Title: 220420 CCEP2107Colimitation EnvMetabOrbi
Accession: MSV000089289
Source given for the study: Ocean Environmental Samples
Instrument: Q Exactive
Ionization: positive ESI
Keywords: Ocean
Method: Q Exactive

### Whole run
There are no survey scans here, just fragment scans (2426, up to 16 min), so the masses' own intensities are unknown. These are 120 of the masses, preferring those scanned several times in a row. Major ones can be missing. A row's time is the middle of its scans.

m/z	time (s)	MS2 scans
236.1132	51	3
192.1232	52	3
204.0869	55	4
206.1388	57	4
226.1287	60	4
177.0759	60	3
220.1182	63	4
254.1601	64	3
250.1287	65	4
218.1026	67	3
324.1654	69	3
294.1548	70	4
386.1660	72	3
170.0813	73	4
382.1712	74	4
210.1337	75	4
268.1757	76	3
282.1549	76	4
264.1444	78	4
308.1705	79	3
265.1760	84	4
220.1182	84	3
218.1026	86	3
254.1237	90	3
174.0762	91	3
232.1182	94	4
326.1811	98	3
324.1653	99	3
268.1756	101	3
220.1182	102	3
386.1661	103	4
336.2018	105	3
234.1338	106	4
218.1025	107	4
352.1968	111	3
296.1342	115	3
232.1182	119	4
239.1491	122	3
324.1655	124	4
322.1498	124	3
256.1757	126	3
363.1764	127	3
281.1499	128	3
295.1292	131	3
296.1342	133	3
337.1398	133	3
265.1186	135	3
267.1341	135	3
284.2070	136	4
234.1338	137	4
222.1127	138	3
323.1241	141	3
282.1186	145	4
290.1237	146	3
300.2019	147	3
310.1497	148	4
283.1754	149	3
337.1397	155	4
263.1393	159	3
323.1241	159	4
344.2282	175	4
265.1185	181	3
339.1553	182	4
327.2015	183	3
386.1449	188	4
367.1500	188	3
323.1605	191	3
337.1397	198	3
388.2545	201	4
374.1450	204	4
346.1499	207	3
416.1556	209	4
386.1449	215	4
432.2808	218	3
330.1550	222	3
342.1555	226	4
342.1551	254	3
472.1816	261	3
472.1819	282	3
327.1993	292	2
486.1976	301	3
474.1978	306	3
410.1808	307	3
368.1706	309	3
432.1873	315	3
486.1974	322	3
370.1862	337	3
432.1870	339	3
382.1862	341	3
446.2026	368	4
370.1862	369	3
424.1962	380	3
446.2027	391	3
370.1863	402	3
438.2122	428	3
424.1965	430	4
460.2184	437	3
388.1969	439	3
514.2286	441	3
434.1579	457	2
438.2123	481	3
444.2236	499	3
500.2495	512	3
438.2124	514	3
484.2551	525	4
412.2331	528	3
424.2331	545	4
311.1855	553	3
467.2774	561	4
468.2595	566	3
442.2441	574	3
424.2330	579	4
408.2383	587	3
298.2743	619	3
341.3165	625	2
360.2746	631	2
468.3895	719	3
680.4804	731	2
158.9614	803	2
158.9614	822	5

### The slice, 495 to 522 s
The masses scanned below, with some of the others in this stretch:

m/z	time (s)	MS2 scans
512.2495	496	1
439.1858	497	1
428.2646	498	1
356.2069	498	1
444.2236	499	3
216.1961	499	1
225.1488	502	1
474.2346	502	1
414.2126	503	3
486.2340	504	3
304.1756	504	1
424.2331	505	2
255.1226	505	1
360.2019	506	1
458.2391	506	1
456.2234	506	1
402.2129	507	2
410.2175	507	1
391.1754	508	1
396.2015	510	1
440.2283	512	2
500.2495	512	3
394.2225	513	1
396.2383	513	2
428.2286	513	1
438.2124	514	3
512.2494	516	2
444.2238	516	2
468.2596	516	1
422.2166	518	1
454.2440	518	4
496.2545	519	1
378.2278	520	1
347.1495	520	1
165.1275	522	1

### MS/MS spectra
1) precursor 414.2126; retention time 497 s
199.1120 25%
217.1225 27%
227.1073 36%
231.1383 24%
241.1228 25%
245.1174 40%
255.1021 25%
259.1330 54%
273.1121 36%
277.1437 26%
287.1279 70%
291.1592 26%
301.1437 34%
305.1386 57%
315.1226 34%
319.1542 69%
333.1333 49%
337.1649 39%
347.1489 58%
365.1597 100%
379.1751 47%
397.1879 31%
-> Likely formula C20H28O8 ([M+NH4]+, ion C20H32NO8+).
Peaks:
199.1120 C14H15O+
217.1225 C14H17O2+
227.1073 C15H15O2+
231.1383 C15H19O2+
277.1437 C16H21O4+
287.1279 C17H19O4+
291.1592 C17H23O4+
301.1437 C18H21O4+
305.1386 C17H21O5+
315.1226 C18H19O5+
319.1542 C18H23O5+
333.1333 C18H21O6+
337.1649 C18H25O6+ loss of C2H7NO2
347.1489 C19H23O6+
365.1597 C19H25O7+
379.1751 C20H27O7+ loss of H2O + NH3

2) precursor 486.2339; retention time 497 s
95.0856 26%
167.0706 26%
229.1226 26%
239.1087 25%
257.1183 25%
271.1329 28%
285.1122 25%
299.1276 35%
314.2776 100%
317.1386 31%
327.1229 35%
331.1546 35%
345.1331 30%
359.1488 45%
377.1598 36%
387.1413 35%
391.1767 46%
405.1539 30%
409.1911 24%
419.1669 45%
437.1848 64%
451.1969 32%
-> Likely formula C23H32O10 ([M+NH4]+, ion C23H36NO10+).
Peaks:
95.0856 C7H11+
167.0706 C9H11O3+
229.1226 C15H17O2+
257.1183 C16H17O3+
359.1488 C20H23O6+
377.1598 C20H25O7+
391.1767 C21H27O7+
405.1539 C21H25O8+
451.1969 C23H31O9+ loss of H2O + NH3

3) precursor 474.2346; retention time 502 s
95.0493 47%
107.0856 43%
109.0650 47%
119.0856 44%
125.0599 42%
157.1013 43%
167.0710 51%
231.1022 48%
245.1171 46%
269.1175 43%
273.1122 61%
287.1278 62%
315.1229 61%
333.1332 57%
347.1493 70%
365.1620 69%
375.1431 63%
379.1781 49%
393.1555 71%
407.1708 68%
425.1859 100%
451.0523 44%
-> Tentative composition C22H36NO10+.
Peaks:
95.0493 C6H7O+
107.0856 C8H11+
109.0650 C7H9O+
119.0856 C9H11+
125.0599 C7H9O2+
157.1013 C12H13+
167.0710 C9H11O3+
231.1022 C14H15O3+
245.1171 C15H17O3+
347.1493 C19H23O6+
375.1431 C20H23O7+
393.1555 C20H25O8+
407.1708 C21H27O8+

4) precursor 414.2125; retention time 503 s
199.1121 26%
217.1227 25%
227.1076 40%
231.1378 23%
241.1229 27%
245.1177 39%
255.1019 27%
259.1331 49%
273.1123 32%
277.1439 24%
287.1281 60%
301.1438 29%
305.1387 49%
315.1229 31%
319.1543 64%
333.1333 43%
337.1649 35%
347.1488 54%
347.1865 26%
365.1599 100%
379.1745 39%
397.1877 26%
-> Likely formula C20H28O8 ([M+NH4]+, ion C20H32NO8+).
Peaks:
199.1121 C14H15O+
217.1227 C14H17O2+
227.1076 C15H15O2+
231.1378 C15H19O2+
277.1439 C16H21O4+
287.1281 C17H19O4+
301.1438 C18H21O4+
305.1387 C17H21O5+
315.1229 C18H19O5+
319.1543 C18H23O5+
333.1333 C18H21O6+
337.1649 C18H25O6+ loss of C2H7NO2
347.1488 C19H23O6+
365.1599 C19H25O7+
379.1745 C20H27O7+ loss of H2O + NH3

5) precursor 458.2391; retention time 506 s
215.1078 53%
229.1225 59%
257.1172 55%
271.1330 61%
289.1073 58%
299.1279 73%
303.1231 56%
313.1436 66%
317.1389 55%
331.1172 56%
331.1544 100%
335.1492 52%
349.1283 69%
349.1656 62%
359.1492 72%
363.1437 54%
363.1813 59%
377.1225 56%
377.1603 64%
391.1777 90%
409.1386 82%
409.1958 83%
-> Probably not a sample metabolite as such: calcium adduct ion, CaC17H39N4O6Na+.

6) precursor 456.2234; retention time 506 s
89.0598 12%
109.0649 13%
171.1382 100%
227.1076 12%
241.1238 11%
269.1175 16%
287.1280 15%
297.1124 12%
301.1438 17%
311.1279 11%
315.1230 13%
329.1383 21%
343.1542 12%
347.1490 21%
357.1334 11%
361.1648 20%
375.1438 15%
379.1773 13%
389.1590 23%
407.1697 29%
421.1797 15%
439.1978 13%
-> Likely formula C22H30O9 ([M+NH4]+, ion C22H34NO9+).
Peaks:
89.0598 C4H9O2+
109.0649 C7H9O+
171.1382 C10H19O2+
227.1076 C15H15O2+
311.1279 C19H19O4+
329.1383 C19H21O5+
343.1542 C20H23O5+
347.1490 C19H23O6+
357.1334 C20H21O6+
361.1648 C20H25O6+
375.1438 C20H23O7+
389.1590 C21H25O7+
407.1697 C21H27O8+
439.1978 C22H31O9+ loss of NH3

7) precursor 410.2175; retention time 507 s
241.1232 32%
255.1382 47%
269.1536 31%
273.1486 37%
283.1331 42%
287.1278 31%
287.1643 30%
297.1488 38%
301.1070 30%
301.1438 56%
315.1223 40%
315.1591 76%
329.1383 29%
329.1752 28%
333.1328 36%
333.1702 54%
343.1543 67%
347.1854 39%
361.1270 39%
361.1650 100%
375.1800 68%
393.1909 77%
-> Likely formula C21H28O7 ([M+NH4]+, ion C21H32NO7+).
Peaks:
269.1536 C18H21O2+
273.1486 C17H21O3+
283.1331 C18H19O3+
287.1643 C18H23O3+
297.1488 C19H21O3+
301.1438 C18H21O4+
315.1223 C18H19O5+
315.1591 C19H23O4+
329.1383 C19H21O5+
329.1752 C20H25O4+
333.1328 C18H21O6+
333.1702 C19H25O5+ loss of C2H7NO2
343.1543 C20H23O5+
347.1854 C20H27O5+ loss of CH5NO2
361.1650 C20H25O6+
375.1800 C21H27O6+ loss of H2O + NH3
393.1909 C21H29O7+ loss of NH3

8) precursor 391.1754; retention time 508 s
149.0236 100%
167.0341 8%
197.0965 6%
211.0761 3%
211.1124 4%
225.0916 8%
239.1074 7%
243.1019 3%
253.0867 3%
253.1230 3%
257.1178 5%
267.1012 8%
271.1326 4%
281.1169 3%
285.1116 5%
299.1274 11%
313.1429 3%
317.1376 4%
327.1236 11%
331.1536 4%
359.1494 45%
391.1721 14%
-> Likely formula C21H26O7 ([M+H]+, ion C21H27O7+).
Peaks:
149.0236 C8H5O3+
167.0341 C8H7O4+
197.0965 C14H13O+
225.0916 C15H13O2+
239.1074 C16H15O2+
257.1178 C16H17O3+
285.1116 C17H17O4+
299.1274 C18H19O4+ loss of C3H8O3
327.1236 C19H19O5+
359.1494 C20H23O6+ loss of CH4O
391.1721 C21H27O7+ (precursor)

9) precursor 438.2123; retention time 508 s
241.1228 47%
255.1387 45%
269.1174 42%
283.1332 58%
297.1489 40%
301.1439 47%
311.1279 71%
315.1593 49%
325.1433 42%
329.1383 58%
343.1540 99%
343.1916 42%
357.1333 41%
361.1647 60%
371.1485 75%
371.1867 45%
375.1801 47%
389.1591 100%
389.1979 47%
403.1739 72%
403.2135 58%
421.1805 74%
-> Likely formula C22H28O8 ([M+NH4]+, ion C22H32NO8+).
Peaks:
241.1228 C16H17O2+
255.1387 C17H19O2+
297.1489 C19H21O3+
301.1439 C18H21O4+
311.1279 C19H19O4+
315.1593 C19H23O4+
325.1433 C20H21O4+
329.1383 C19H21O5+
343.1540 C20H23O5+
343.1916 C21H27O4+ loss of CH5NO4
357.1333 C20H21O6+
361.1647 C20H25O6+ loss of C2H7NO2
371.1485 C21H23O6+
375.1801 C21H27O6+ loss of CH5NO2
389.1591 C21H25O7+

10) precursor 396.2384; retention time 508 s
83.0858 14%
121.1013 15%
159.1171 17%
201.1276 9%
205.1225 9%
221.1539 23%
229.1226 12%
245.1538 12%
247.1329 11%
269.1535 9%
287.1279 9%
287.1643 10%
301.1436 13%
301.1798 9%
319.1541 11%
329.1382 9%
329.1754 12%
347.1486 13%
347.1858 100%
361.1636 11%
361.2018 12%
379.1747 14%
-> Likely formula C21H30O6 ([M+NH4]+, ion C21H34NO6+).
Peaks:
83.0858 C6H11+
121.1013 C9H13+
159.1171 C12H15+
201.1276 C14H17O+
205.1225 C13H17O2+
221.1539 C14H21O2+
245.1538 C16H21O2+
247.1329 C15H19O3+
269.1535 C18H21O2+
287.1643 C18H23O3+
301.1436 C18H21O4+
301.1798 C19H25O3+
319.1541 C18H23O5+
329.1754 C20H25O4+
347.1858 C20H27O5+
361.2018 C21H29O5+ loss of H2O + NH3

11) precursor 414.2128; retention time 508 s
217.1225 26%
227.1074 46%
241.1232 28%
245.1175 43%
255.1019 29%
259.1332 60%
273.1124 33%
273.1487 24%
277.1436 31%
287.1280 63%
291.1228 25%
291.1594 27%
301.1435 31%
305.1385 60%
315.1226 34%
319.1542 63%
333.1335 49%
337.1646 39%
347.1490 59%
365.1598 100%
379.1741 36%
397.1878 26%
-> Likely formula C20H28O8 ([M+NH4]+, ion C20H32NO8+).
Peaks:
217.1225 C14H17O2+
227.1074 C15H15O2+
273.1487 C17H21O3+
277.1436 C16H21O4+
287.1280 C17H19O4+
291.1594 C17H23O4+
301.1435 C18H21O4+
305.1385 C17H21O5+
315.1226 C18H19O5+
319.1542 C18H23O5+
333.1335 C18H21O6+
337.1646 C18H25O6+ loss of C2H7NO2
347.1490 C19H23O6+
365.1598 C19H25O7+

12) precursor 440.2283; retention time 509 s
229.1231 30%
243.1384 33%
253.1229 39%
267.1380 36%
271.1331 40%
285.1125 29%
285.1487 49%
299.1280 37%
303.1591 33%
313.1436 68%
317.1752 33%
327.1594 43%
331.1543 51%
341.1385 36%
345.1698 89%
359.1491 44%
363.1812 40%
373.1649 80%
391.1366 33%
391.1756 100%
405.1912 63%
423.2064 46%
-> Likely formula C22H30O8 ([M+NH4]+, ion C22H34NO8+).
Peaks:
229.1231 C15H17O2+
243.1384 C16H19O2+
303.1591 C18H23O4+
313.1436 C19H21O4+
317.1752 C19H25O4+
327.1594 C20H23O4+
331.1543 C19H23O5+
341.1385 C20H21O5+
345.1698 C20H25O5+
359.1491 C20H23O6+
363.1812 C20H27O6+ loss of C2H7NO2
373.1649 C21H25O6+
391.1756 C21H27O7+
405.1912 C22H29O7+ loss of H2O + NH3

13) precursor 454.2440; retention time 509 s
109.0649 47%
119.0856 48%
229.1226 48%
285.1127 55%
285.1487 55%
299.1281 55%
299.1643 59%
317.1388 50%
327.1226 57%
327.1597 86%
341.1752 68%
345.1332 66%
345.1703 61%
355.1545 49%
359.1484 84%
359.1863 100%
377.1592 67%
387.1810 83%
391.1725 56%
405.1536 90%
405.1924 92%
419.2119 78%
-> Likely formula C23H32O8 ([M+NH4]+, ion C23H36NO8+).
Peaks:
109.0649 C7H9O+
119.0856 C9H11+
229.1226 C15H17O2+
327.1597 C20H23O4+
341.1752 C21H25O4+
345.1703 C20H25O5+
355.1545 C21H23O5+
359.1484 C20H23O6+
359.1863 C21H27O5+
377.1592 C20H25O7+
387.1810 C22H27O6+
405.1924 C22H29O7+

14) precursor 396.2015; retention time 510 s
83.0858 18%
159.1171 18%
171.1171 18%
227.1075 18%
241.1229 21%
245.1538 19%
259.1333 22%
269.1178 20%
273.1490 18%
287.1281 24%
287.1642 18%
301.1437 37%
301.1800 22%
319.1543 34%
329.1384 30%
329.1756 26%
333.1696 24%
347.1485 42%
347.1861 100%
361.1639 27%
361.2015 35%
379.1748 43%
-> Likely formula C20H26O7 ([M+NH4]+, ion C20H30NO7+).
Peaks:
83.0858 C6H11+
159.1171 C12H15+
171.1171 C13H15+
245.1538 C16H21O2+
259.1333 C16H19O3+
269.1178 C17H17O3+
273.1490 C17H21O3+
287.1281 C17H19O4+
287.1642 C18H23O3+
301.1437 C18H21O4+
301.1800 C19H25O3+ loss of CH5NO4
319.1543 C18H23O5+ loss of C2H7NO2
329.1384 C19H21O5+
333.1696 C19H25O5+ loss of CH5NO2
347.1485 C19H23O6+
361.1639 C20H25O6+ loss of H2O + NH3
379.1748 C20H27O7+ loss of NH3

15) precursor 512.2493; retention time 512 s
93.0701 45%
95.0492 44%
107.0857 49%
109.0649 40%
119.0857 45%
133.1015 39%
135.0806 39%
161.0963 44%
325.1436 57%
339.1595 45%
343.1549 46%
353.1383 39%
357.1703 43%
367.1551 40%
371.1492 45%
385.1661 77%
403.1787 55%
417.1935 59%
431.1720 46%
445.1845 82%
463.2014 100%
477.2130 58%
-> Likely formula C25H34O10 ([M+NH4]+, ion C25H38NO10+).
Peaks:
93.0701 C7H9+
95.0492 C6H7O+
107.0857 C8H11+
109.0649 C7H9O+
119.0857 C9H11+
133.1015 C10H13+
135.0806 C9H11O+
161.0963 C11H13O+
367.1551 C22H23O5+
477.2130 C25H33O9+ loss of H2O + NH3

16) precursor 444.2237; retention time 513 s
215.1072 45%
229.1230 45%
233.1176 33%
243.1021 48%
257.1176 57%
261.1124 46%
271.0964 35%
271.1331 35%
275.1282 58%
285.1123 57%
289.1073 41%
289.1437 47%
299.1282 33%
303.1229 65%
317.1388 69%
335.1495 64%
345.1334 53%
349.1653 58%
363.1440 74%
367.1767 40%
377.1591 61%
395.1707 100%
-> Likely formula C21H30O9 ([M+NH4]+, ion C21H34NO9+).
Peaks:
215.1072 C14H15O2+
229.1230 C15H17O2+
233.1176 C14H17O3+
243.1021 C15H15O3+
299.1282 C18H19O4+
317.1388 C18H21O5+
335.1495 C18H23O6+
345.1334 C19H21O6+
349.1653 C19H25O6+
363.1440 C19H23O7+
377.1591 C20H25O7+
395.1707 C20H27O8+

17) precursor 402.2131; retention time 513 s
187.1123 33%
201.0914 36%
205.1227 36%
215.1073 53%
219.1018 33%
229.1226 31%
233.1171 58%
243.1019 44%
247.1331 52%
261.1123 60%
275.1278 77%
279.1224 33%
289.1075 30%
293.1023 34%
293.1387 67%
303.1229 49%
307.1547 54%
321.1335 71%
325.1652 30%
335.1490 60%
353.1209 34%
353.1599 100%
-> Likely formula C19H28O8 ([M+NH4]+, ion C19H32NO8+).
Peaks:
187.1123 C13H15O+
201.0914 C13H13O2+
205.1227 C13H17O2+
215.1073 C14H15O2+
219.1018 C13H15O3+
275.1278 C16H19O4+
289.1075 C16H17O5+
293.1387 C16H21O5+
303.1229 C17H19O5+
307.1547 C17H23O5+
321.1335 C17H21O6+
325.1652 C17H25O6+ loss of C2H7NO2
335.1490 C18H23O6+
353.1599 C18H25O7+

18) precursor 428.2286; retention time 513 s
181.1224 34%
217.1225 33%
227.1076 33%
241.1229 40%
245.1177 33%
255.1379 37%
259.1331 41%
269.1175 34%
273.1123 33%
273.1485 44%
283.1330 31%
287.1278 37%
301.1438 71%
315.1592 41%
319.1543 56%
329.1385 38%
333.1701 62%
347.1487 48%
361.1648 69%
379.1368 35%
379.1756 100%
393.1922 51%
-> Likely formula C21H30O8 ([M+NH4]+, ion C21H34NO8+).
Peaks:
181.1224 C11H17O2+
217.1225 C14H17O2+
227.1076 C15H15O2+
283.1330 C18H19O3+
301.1438 C18H21O4+
315.1592 C19H23O4+
319.1543 C18H23O5+
329.1385 C19H21O5+
333.1701 C19H25O5+
347.1487 C19H23O6+
361.1648 C20H25O6+
379.1756 C20H27O7+
393.1922 C21H29O7+ loss of H2O + NH3

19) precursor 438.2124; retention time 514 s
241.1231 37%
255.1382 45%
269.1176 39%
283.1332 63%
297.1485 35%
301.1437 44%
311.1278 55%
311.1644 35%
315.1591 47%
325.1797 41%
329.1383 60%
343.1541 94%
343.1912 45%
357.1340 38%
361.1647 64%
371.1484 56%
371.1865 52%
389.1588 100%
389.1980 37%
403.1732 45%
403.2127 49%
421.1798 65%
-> Likely formula C22H28O8 ([M+NH4]+, ion C22H32NO8+).
Peaks:
241.1231 C16H17O2+
255.1382 C17H19O2+
297.1485 C19H21O3+
301.1437 C18H21O4+
311.1278 C19H19O4+
311.1644 C20H23O3+
315.1591 C19H23O4+
325.1797 C21H25O3+
329.1383 C19H21O5+
343.1541 C20H23O5+
343.1912 C21H27O4+ loss of CH5NO4
357.1340 C20H21O6+
361.1647 C20H25O6+ loss of C2H7NO2
371.1484 C21H23O6+
389.1588 C21H25O7+

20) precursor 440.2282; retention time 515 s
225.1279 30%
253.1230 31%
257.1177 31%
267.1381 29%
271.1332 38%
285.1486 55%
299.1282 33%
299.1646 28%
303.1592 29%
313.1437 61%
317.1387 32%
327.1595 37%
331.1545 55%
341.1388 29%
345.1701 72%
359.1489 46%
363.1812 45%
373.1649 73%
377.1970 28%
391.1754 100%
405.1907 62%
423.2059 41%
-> Likely formula C22H30O8 ([M+NH4]+, ion C22H34NO8+).
Peaks:
225.1279 C16H17O+
299.1646 C19H23O3+
303.1592 C18H23O4+
313.1437 C19H21O4+
327.1595 C20H23O4+
331.1545 C19H23O5+
341.1388 C20H21O5+
345.1701 C20H25O5+
359.1489 C20H23O6+
363.1812 C20H27O6+ loss of C2H7NO2
373.1649 C21H25O6+
377.1970 C21H29O6+ loss of CH5NO2
391.1754 C21H27O7+
405.1907 C22H29O7+ loss of H2O + NH3

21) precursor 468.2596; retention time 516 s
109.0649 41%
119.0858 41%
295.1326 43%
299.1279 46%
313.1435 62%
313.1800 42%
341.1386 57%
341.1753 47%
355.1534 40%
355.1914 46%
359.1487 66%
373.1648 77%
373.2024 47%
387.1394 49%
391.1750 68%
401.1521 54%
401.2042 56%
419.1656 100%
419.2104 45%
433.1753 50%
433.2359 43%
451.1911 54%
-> Composition C24H38NO8+; not identified further.

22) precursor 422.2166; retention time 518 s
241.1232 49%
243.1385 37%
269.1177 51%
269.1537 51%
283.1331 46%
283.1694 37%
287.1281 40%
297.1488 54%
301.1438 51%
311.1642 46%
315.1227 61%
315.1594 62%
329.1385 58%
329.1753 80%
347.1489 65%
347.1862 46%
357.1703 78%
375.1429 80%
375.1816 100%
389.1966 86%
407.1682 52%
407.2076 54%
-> Probably not a sample metabolite as such: calcium adduct ion, CaC16H36N3O7+.

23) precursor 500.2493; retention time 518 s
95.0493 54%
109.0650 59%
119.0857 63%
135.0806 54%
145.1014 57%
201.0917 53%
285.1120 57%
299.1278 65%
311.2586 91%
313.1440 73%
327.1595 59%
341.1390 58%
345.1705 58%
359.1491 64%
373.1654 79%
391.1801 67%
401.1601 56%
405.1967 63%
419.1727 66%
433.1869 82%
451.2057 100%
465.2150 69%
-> Likely formula C24H34O10 ([M+NH4]+, ion C24H38NO10+). This scan alone may not settle the call.
Peaks:
95.0493 C6H7O+
109.0650 C7H9O+
119.0857 C9H11+
135.0806 C9H11O+
145.1014 C11H13+
201.0917 C13H13O2+
311.2586 C19H35O3+
373.1654 C21H25O6+
401.1601 C22H25O7+
433.1869 C23H29O8+

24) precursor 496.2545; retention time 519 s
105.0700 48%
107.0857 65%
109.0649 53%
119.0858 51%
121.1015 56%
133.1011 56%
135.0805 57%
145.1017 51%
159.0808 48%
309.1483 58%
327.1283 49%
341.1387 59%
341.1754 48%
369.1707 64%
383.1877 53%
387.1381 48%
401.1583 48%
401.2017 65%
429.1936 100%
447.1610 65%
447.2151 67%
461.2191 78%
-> Likely formula C25H34O9 ([M+NH4]+, ion C25H38NO9+).
Peaks:
105.0700 C8H9+
107.0857 C8H11+
109.0649 C7H9O+
119.0858 C9H11+
121.1015 C9H13+
133.1011 C10H13+
135.0805 C9H11O+
145.1017 C11H13+
159.0808 C11H11O+
369.1707 C22H25O5+

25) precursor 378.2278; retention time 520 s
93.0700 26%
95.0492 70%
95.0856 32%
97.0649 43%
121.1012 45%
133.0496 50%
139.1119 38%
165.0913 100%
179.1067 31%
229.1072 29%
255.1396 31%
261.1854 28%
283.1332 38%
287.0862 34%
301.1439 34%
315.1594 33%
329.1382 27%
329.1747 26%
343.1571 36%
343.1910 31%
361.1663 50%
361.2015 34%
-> Likely formula C21H28O5 ([M+NH4]+, ion C21H32NO5+).
Peaks:
93.0700 C7H9+
95.0492 C6H7O+
95.0856 C7H11+
97.0649 C6H9O+
121.1012 C9H13+
133.0496 C5H9O4+
139.1119 C9H15O+
165.0913 C10H13O2+
179.1067 C11H15O2+
229.1072 C11H17O5+
261.1854 C17H25O2+
283.1332 C18H19O3+
301.1439 C18H21O4+
315.1594 C19H23O4+
329.1747 C20H25O4+
343.1910 C21H27O4+ loss of H2O + NH3
361.2015 C21H29O5+ loss of NH3

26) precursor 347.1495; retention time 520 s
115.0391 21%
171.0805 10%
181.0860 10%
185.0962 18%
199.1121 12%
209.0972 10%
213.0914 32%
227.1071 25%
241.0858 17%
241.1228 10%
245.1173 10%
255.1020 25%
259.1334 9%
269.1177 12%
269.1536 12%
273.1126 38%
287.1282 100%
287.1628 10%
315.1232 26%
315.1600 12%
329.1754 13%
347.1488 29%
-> Tentative composition C19H23O6+.
Peaks:
115.0391 C5H7O3+
171.0805 C12H11O+
181.0860 C10H13O3+
185.0962 C13H13O+
199.1121 C14H15O+
209.0972 C15H13O+
213.0914 C14H13O2+
227.1071 C15H15O2+
241.0858 C15H13O3+
241.1228 C16H17O2+
245.1173 C15H17O3+
255.1020 C16H15O3+ loss of C3H8O3
259.1334 C16H19O3+ loss of C3H4O3
269.1177 C17H17O3+ loss of C2H6O3
269.1536 C18H21O2+ loss of CH2O4
273.1126 C16H17O4+ loss of C3H6O2
287.1282 C17H19O4+ loss of C2H4O2
315.1232 C18H19O5+ loss of CH4O
347.1488 C19H23O6+ (precursor)

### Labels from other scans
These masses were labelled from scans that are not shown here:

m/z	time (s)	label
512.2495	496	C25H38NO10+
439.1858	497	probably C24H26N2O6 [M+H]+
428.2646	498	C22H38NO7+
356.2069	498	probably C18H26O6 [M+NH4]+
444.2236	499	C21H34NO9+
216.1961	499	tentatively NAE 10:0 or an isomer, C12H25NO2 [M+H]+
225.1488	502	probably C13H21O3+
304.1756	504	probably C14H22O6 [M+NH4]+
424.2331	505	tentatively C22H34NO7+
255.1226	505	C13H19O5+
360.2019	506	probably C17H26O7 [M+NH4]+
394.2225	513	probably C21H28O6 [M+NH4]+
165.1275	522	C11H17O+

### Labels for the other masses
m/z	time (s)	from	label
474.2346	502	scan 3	tentatively C22H36NO10+
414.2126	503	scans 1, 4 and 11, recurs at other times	probably C20H28O8 [M+NH4]+ (perhaps background, or a peak's tail)
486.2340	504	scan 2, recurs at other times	probably C23H32O10 [M+NH4]+ (perhaps background, or a peak's tail)
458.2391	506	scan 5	probably a calcium adduct ion
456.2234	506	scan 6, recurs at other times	probably C22H30O9 [M+NH4]+ (perhaps background, or a peak's tail)
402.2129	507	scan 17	probably C19H28O8 [M+NH4]+
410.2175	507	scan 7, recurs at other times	probably C21H28O7 [M+NH4]+ (perhaps background, or a peak's tail)
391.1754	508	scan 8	probably C21H26O7 [M+H]+
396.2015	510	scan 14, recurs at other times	probably C20H26O7 [M+NH4]+ (perhaps background, or a peak's tail)
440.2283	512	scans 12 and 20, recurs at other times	probably C22H30O8 [M+NH4]+ (perhaps background, or a peak's tail)
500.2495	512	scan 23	probably C24H34O10 [M+NH4]+
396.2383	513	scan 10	probably C21H30O6 [M+NH4]+
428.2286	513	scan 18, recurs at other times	probably C21H30O8 [M+NH4]+ (perhaps background, or a peak's tail)
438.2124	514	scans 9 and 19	probably C22H28O8 [M+NH4]+
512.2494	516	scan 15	probably C25H34O10 [M+NH4]+
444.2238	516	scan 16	probably C21H30O9 [M+NH4]+
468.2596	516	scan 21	probably C24H38NO8+
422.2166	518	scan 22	probably a calcium adduct ion
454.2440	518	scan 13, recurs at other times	probably C23H32O8 [M+NH4]+ (perhaps background, or a peak's tail)
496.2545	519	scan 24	probably C25H34O9 [M+NH4]+
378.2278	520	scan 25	probably C21H28O5 [M+NH4]+
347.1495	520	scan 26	tentatively C19H23O6+